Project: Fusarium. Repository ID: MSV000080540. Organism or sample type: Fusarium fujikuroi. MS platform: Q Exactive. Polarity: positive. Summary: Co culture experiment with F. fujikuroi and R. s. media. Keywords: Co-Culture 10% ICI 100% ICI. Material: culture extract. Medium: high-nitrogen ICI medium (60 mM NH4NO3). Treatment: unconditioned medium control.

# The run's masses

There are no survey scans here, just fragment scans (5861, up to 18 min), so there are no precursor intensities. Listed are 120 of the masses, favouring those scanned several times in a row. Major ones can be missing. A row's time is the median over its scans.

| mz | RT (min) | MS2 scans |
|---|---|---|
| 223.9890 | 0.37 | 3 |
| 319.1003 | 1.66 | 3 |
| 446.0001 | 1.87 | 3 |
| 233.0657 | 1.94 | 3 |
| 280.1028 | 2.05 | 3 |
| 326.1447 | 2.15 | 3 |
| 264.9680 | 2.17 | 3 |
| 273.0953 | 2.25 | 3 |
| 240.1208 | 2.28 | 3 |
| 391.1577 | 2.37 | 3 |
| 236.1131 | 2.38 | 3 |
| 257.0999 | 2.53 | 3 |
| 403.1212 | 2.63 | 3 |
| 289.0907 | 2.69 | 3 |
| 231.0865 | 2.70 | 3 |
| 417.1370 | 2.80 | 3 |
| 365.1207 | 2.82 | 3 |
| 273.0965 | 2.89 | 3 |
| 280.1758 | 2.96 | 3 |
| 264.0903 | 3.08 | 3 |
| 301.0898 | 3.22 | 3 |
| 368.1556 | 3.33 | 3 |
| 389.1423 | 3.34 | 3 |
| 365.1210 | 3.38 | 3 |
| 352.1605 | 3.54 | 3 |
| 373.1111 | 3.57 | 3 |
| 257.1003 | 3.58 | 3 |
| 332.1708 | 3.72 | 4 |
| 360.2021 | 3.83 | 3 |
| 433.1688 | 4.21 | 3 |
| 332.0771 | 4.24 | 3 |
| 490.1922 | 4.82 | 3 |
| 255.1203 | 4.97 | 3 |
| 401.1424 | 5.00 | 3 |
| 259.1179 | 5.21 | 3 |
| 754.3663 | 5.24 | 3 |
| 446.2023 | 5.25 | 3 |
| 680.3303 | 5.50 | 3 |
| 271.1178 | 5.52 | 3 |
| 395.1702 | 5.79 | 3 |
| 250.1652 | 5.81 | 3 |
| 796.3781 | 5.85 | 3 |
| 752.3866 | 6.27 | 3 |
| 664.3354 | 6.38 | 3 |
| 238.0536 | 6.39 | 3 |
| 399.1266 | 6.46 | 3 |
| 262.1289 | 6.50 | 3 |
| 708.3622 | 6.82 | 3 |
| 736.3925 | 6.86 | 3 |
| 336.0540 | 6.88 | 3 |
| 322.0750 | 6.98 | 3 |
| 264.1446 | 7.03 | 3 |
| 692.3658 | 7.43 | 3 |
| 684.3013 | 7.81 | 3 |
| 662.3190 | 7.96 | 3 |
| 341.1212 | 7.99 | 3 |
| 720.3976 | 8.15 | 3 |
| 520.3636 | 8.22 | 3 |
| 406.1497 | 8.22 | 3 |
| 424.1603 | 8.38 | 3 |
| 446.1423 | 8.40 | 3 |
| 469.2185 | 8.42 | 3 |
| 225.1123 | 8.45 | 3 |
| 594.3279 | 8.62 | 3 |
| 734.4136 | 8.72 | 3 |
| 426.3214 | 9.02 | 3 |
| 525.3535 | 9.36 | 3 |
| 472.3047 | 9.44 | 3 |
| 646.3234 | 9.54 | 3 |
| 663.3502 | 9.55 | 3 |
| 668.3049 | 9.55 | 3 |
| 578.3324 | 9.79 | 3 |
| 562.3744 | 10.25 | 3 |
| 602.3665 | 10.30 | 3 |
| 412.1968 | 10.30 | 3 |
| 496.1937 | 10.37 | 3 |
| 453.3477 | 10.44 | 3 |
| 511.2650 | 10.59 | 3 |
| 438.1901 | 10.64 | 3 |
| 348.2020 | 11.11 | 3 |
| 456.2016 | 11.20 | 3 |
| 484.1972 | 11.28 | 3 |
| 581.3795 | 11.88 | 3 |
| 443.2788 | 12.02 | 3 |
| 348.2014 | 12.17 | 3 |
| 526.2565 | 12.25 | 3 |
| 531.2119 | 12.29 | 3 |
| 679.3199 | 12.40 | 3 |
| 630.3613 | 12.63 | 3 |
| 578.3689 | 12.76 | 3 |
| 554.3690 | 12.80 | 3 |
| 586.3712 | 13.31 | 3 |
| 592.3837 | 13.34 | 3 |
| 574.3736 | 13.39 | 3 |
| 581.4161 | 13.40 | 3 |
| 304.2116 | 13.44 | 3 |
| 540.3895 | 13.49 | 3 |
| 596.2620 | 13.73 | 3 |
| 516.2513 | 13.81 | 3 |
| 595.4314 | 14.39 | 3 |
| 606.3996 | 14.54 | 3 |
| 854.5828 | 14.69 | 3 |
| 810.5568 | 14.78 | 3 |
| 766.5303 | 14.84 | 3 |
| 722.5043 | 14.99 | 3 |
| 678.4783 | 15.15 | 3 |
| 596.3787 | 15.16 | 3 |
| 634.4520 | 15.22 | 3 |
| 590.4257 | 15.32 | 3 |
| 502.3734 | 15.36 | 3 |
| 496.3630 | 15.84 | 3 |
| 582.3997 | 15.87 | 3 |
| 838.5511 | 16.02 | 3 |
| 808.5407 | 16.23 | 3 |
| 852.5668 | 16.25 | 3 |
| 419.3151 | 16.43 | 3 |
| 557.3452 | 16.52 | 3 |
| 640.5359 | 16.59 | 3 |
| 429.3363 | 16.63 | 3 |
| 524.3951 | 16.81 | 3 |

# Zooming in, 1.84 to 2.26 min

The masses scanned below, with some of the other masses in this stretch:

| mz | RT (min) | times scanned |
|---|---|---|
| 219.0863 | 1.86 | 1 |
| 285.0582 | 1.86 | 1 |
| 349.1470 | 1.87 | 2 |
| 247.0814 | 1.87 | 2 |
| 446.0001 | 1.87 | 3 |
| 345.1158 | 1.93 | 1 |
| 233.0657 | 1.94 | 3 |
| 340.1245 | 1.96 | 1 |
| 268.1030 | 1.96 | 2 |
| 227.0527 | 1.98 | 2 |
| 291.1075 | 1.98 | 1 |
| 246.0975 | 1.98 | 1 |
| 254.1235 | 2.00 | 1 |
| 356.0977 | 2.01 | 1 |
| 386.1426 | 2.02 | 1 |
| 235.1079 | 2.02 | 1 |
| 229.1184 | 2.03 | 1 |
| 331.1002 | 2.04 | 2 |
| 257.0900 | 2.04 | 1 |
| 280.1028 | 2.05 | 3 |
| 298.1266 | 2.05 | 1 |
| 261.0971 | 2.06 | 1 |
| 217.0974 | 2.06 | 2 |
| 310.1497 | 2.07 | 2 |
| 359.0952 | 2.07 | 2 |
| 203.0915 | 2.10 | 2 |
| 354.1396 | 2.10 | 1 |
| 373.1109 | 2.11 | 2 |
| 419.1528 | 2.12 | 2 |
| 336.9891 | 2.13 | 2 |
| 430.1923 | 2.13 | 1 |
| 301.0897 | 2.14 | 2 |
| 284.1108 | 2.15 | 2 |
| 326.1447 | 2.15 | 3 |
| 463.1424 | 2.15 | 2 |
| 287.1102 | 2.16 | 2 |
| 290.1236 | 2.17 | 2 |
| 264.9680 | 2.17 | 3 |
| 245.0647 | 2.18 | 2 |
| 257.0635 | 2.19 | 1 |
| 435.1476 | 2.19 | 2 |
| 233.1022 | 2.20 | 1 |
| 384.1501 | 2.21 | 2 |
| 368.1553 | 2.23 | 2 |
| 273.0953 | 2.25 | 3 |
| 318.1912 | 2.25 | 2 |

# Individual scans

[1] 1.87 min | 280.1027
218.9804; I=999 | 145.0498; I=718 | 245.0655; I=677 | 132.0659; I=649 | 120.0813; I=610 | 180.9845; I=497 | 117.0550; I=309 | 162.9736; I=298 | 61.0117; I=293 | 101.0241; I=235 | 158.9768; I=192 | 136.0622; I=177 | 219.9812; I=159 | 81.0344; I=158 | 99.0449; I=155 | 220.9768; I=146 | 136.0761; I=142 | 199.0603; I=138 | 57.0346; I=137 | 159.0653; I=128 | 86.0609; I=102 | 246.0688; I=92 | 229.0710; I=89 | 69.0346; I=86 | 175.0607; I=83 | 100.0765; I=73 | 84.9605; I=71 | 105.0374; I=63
Losses from the precursor: H2O + NH3 to 245.0655. Ion formula probably C10H18NO8+. (p = 0.55)

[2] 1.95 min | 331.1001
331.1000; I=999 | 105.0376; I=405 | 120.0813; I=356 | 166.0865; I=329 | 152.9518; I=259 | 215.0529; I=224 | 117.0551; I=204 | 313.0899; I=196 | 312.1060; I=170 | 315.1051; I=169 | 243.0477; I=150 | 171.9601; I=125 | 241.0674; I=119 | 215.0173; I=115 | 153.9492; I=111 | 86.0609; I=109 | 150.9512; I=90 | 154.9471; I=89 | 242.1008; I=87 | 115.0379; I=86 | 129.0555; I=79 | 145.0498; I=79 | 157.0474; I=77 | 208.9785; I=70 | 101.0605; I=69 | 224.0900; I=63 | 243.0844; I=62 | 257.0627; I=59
Losses from the precursor: H2O to 313.0899. Small ions: 129.0555 C6H9O3+, 120.0813 C8H10N+, 117.0551 C5H9O3+, 101.0605 C5H9O2+, 86.0609 C4H8NO+.

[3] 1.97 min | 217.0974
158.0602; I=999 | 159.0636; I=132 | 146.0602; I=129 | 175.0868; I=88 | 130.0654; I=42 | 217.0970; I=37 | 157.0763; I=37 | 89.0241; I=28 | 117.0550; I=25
Composition C12H13N2O2+; not identified further. (p = 1.00).
Structure candidates, most likely first:
  0.17 Bacilsubteramide A, CC(=O)NCCC1(O)C(=O)Nc2ccccc21 as [M+H-H2O]+
  0.03 CC(=O)NCC=C1C(=O)Nc2ccccc21 as [M+H]+ (in silico)
  0.80 not listed

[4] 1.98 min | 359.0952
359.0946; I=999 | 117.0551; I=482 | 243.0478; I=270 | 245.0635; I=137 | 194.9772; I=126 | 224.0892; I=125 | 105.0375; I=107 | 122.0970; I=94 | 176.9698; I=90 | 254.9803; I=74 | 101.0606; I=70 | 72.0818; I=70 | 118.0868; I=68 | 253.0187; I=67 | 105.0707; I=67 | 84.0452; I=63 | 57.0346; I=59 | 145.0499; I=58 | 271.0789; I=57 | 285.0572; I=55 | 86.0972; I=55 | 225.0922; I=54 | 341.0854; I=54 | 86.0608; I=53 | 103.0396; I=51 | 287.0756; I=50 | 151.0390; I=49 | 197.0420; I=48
Losses from the precursor: H2O to 341.0854. Small ions: 122.0970 C8H12N+, 118.0868 C5H12NO2+, 117.0551 C5H9O3+, 105.0707 C8H9+, 101.0606 C5H9O2+.

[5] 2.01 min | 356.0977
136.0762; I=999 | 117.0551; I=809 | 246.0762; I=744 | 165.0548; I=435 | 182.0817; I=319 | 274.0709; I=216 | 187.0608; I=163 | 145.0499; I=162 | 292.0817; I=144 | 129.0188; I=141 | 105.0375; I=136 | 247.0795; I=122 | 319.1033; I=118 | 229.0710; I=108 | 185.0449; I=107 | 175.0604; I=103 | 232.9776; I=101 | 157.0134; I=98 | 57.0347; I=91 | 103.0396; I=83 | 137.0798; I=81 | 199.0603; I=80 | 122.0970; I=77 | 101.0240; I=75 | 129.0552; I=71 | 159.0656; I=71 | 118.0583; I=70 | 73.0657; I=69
Fragment formulas: 274.0709 C14H12NO5+, 246.0762 C13H12NO4+, 182.0817 C9H12NO3+, 165.0548 C9H9O3+, 136.0762 C8H10NO+, 117.0551 C5H9O3+. Composition C15H18NO9+; not identified further. (p = 1.00)

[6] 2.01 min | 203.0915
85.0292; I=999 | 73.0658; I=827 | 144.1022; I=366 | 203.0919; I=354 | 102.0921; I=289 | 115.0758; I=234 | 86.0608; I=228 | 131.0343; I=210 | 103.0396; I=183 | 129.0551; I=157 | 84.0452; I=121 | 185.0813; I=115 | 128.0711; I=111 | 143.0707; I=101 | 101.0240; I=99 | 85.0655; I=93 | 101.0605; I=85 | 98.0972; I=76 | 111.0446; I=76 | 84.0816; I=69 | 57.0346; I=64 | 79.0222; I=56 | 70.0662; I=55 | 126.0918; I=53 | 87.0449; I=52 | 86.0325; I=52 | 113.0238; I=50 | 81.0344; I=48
Losses from the precursor: H2O to 185.0813. Ion formula probably C9H15O5+. Another ion of the same compound would help confirm this. (p = 0.63)

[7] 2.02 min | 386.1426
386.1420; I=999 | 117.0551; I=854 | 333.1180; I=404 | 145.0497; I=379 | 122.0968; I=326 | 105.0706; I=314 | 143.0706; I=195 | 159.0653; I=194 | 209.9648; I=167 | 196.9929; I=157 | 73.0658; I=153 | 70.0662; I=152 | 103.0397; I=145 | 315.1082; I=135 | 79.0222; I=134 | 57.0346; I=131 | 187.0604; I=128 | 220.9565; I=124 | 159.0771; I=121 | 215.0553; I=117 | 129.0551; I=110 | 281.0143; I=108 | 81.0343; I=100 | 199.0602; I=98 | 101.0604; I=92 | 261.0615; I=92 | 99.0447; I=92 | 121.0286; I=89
Small ions: 159.0771 C6H11N2O3+, 122.0968 C8H12N+, 117.0551 C5H9O3+, 105.0706 C8H9+, 103.0397 C4H7O3+. Ranked ion formulas (unconfirmed): C17H24NO9+ 0.13.

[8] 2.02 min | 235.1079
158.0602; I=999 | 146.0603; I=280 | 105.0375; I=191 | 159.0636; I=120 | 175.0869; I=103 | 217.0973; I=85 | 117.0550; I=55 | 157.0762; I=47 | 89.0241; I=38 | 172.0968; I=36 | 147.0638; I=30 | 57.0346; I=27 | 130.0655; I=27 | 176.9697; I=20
Losses from the precursor: C2H4O2 to 175.0869. Tentatively Bacilsubteramide A, CC(=O)NCCC1(O)C(=O)Nc2ccccc21 (C12H14N2O3, [M+H]+). (p = 0.69).
Structure candidates for C12H14N2O3 [M+H]+, most likely first:
  0.69 Bacilsubteramide A, CC(=O)NCCC1(O)C(=O)Nc2ccccc21
  0.31 not listed

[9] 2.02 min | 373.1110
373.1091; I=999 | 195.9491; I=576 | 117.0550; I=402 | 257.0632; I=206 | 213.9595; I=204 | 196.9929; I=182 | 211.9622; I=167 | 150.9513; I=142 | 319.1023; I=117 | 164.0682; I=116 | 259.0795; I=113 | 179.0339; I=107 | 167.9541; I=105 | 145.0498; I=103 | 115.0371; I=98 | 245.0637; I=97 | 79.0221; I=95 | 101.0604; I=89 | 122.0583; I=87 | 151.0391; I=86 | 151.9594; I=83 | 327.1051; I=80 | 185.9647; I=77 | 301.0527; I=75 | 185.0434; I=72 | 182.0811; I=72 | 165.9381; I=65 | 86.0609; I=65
Small ions: 117.0550 C5H9O3+, 101.0604 C5H9O2+, 86.0609 C4H8NO+.

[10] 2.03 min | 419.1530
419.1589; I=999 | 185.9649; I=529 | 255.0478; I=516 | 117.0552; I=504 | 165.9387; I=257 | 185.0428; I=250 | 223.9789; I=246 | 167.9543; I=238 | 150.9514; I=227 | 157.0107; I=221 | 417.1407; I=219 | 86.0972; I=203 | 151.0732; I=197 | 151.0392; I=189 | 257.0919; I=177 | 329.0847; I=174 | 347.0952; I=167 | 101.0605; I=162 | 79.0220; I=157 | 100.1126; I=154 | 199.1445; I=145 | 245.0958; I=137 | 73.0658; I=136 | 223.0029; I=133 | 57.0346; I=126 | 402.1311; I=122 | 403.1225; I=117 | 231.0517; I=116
Small ions: 117.0552 C5H9O3+, 101.0605 C5H9O2+, 100.1126 C6H14N+, 86.0972 C5H12N+, 73.0658 C4H9O+.

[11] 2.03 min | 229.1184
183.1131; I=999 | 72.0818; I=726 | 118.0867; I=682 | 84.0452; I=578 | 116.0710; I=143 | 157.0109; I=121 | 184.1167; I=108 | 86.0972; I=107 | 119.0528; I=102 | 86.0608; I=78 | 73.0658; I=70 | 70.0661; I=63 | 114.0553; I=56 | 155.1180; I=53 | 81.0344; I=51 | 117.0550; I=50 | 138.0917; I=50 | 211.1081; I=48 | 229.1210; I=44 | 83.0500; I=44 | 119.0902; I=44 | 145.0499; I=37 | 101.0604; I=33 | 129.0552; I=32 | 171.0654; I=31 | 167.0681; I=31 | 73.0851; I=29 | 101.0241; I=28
Fragment formulas: 183.1131 C9H15N2O2+, 72.0818 C4H10N+. Composition C10H17N2O4+; not identified further. (p = 1.00)

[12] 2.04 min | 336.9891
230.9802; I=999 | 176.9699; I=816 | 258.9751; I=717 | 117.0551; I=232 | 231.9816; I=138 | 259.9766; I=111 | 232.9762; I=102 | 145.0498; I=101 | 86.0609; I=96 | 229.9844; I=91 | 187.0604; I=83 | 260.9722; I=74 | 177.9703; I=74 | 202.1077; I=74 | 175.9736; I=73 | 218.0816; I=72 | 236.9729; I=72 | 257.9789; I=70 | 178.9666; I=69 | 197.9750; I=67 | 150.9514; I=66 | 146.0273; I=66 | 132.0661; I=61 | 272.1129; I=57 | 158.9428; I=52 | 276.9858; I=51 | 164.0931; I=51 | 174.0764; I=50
Likely inorganic or metal-containing ion. (p = 0.80)

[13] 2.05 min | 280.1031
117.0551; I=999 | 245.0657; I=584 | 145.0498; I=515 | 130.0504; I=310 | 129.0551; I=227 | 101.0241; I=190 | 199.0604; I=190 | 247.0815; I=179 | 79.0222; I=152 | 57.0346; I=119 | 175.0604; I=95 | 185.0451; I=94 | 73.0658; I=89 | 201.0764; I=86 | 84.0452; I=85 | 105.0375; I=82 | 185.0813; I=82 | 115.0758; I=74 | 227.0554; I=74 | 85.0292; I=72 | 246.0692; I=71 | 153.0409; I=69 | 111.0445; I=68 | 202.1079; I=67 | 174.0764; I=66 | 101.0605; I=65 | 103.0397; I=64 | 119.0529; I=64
Ion formula probably C10H18NO8+. (p = 0.82)

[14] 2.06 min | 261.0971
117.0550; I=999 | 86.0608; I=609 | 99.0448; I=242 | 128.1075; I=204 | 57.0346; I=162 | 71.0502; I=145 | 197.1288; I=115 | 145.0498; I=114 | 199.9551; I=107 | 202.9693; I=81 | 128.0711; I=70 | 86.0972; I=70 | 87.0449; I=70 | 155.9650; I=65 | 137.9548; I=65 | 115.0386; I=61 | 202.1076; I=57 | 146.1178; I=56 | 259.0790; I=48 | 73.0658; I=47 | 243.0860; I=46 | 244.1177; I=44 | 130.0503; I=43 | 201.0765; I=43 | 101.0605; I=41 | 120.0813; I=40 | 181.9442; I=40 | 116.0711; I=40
Losses from the precursor: C6H10O5 to 99.0448. Ion formula probably C11H17O7+. (p = 0.58).
Structure candidates for C11H18O8 [M+H-H2O]+, most likely first:
  0.13 C=C(CCO)C(=O)OCC1OC(O)C(O)C(O)C1O
  0.87 not listed

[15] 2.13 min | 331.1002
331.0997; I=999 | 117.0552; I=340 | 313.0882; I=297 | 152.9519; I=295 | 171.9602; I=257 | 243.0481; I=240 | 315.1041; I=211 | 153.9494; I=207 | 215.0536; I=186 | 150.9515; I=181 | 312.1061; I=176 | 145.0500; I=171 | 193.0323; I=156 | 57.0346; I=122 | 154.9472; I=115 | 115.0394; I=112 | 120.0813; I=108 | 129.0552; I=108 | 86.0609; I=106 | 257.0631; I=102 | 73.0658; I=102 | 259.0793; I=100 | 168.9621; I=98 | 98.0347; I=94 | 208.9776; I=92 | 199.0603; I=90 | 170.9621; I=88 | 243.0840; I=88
Small ions: 129.0552 C6H9O3+, 120.0813 C8H10N+, 117.0552 C5H9O3+, 115.0394 C5H7O3+, 86.0609 C4H8NO+.

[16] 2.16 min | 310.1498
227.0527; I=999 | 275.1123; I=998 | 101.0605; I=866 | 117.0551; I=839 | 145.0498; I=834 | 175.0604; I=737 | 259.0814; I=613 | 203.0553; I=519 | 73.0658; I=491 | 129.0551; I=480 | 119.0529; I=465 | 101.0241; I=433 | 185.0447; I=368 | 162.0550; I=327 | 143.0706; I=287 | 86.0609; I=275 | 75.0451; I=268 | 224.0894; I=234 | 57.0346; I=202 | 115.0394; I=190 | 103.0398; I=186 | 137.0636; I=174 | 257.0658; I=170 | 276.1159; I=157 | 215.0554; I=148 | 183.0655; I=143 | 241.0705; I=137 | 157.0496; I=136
Ion formula probably C12H24NO8+. (p = 0.79)

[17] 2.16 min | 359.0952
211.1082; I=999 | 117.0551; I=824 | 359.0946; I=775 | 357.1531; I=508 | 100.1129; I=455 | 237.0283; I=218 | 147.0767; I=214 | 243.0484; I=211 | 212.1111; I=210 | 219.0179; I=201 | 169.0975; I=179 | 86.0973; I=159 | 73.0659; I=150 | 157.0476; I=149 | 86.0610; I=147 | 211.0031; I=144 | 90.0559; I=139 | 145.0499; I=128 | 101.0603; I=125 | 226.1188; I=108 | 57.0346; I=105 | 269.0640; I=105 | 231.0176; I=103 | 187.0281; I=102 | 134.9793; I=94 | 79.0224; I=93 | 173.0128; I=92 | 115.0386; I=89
Small ions: 147.0767 C5H11N2O3+, 117.0551 C5H9O3+, 100.1129 C6H14N+, 86.0973 C5H12N+, 86.0610 C4H8NO+.

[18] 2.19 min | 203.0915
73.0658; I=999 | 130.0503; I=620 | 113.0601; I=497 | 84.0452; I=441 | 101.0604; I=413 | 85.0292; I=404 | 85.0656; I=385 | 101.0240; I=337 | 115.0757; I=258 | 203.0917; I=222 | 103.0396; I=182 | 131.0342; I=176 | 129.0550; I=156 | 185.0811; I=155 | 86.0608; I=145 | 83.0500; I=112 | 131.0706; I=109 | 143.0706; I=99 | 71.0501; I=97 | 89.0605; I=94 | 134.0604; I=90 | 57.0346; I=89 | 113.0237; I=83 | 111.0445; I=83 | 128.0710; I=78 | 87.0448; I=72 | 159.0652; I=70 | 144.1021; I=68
Losses from the precursor: H2O to 185.0811. Ion formula probably C9H15O5+. Another ion of the same compound would help confirm this. (p = 0.60)

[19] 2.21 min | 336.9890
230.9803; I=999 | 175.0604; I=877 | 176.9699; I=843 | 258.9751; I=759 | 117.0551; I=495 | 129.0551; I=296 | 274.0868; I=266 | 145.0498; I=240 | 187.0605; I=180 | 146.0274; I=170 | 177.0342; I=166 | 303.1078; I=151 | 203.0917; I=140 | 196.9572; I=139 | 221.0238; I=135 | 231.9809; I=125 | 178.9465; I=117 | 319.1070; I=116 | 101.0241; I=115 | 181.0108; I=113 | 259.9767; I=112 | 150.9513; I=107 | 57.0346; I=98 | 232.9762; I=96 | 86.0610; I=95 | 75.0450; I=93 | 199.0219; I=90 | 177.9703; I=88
Likely inorganic or metal-containing ion. A better scan would help confirm this. (p = 0.78)

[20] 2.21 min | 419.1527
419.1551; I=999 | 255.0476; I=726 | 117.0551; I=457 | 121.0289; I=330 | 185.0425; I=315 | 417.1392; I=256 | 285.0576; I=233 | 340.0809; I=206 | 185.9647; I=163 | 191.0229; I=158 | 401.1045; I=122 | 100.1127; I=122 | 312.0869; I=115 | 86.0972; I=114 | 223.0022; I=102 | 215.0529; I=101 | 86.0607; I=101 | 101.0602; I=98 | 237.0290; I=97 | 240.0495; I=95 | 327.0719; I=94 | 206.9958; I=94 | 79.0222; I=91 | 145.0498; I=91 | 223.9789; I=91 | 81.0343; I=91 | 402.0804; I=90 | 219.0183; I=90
Small ions: 117.0551 C5H9O3+, 101.0602 C5H9O2+, 100.1127 C6H14N+, 86.0972 C5H12N+, 86.0607 C4H8NO+.

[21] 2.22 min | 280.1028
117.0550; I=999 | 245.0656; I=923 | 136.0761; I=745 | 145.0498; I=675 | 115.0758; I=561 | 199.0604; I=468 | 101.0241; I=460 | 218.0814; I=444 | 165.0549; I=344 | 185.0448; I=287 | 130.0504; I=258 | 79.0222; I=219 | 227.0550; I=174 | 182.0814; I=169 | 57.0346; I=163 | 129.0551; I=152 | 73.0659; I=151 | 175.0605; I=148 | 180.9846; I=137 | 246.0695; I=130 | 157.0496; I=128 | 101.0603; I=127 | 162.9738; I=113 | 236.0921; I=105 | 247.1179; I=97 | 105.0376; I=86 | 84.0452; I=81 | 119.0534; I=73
Losses from the precursor: H2O + NH3 to 245.0656. Ion formula probably C10H18NO8+. (p = 0.82)

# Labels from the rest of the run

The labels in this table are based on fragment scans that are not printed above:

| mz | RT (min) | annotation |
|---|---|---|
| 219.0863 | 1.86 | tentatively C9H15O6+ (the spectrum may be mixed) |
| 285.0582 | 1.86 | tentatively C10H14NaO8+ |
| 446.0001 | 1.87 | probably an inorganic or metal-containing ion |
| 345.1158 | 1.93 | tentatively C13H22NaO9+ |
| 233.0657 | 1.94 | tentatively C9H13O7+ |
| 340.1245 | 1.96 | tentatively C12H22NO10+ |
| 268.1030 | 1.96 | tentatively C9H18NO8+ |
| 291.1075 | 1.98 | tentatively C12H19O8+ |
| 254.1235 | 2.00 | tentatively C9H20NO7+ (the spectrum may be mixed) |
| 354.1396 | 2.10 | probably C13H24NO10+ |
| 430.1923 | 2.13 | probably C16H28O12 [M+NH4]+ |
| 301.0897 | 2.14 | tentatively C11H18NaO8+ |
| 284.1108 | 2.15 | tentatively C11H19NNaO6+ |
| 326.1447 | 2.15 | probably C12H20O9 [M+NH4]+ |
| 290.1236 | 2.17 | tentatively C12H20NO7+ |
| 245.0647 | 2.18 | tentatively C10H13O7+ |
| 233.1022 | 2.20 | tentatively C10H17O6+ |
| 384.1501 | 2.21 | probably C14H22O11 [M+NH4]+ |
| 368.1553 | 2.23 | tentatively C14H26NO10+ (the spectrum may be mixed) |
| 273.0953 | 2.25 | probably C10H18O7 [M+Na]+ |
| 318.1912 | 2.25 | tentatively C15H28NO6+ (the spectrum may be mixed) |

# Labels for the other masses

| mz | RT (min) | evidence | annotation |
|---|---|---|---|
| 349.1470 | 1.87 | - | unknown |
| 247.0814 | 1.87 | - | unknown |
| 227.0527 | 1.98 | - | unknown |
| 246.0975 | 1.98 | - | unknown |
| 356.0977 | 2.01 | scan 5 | C15H18NO9+ |
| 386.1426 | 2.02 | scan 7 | unknown |
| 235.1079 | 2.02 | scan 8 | tentatively Bacilsubteramide A, C12H14N2O3 [M+H]+ |
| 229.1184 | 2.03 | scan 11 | C10H17N2O4+ |
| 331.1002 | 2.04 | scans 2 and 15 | unknown |
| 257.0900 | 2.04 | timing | probably [M+Na]+ of the molecule that gives 235.1079 (tentatively Bacilsubteramide A) |
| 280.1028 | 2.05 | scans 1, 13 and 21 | tentatively C10H18NO8+ |
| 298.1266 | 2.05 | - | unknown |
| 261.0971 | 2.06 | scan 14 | tentatively C11H17O7+ |
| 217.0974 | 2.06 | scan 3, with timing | probably [M+H-H2O]+ of the molecule that gives 235.1079 (tentatively Bacilsubteramide A) |
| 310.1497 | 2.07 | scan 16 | tentatively C12H24NO8+ |
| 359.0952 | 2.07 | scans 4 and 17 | unknown |
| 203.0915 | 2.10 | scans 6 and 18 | tentatively C9H15O5+ |
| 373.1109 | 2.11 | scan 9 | unknown |
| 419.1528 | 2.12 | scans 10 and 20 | unknown |
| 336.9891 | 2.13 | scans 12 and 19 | probably an inorganic or metal-containing ion |
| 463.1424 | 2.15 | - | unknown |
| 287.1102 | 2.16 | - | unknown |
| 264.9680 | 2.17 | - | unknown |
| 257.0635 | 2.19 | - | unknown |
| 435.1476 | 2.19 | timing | probably [M+Na]+ of the molecule that gives 430.1923 (C16H28O12) |

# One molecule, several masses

- At 2.02 min, 3 masses probably come from one molecule, tentatively Bacilsubteramide A (C12H14N2O3): 235.1079 [M+H]+, 257.0900 [M+Na]+ and 217.0974 [M+H-H2O]+.
- At 2.13 min, 2 masses probably come from one molecule, C16H28O12: 430.1923 [M+NH4]+ and 435.1476 [M+Na]+.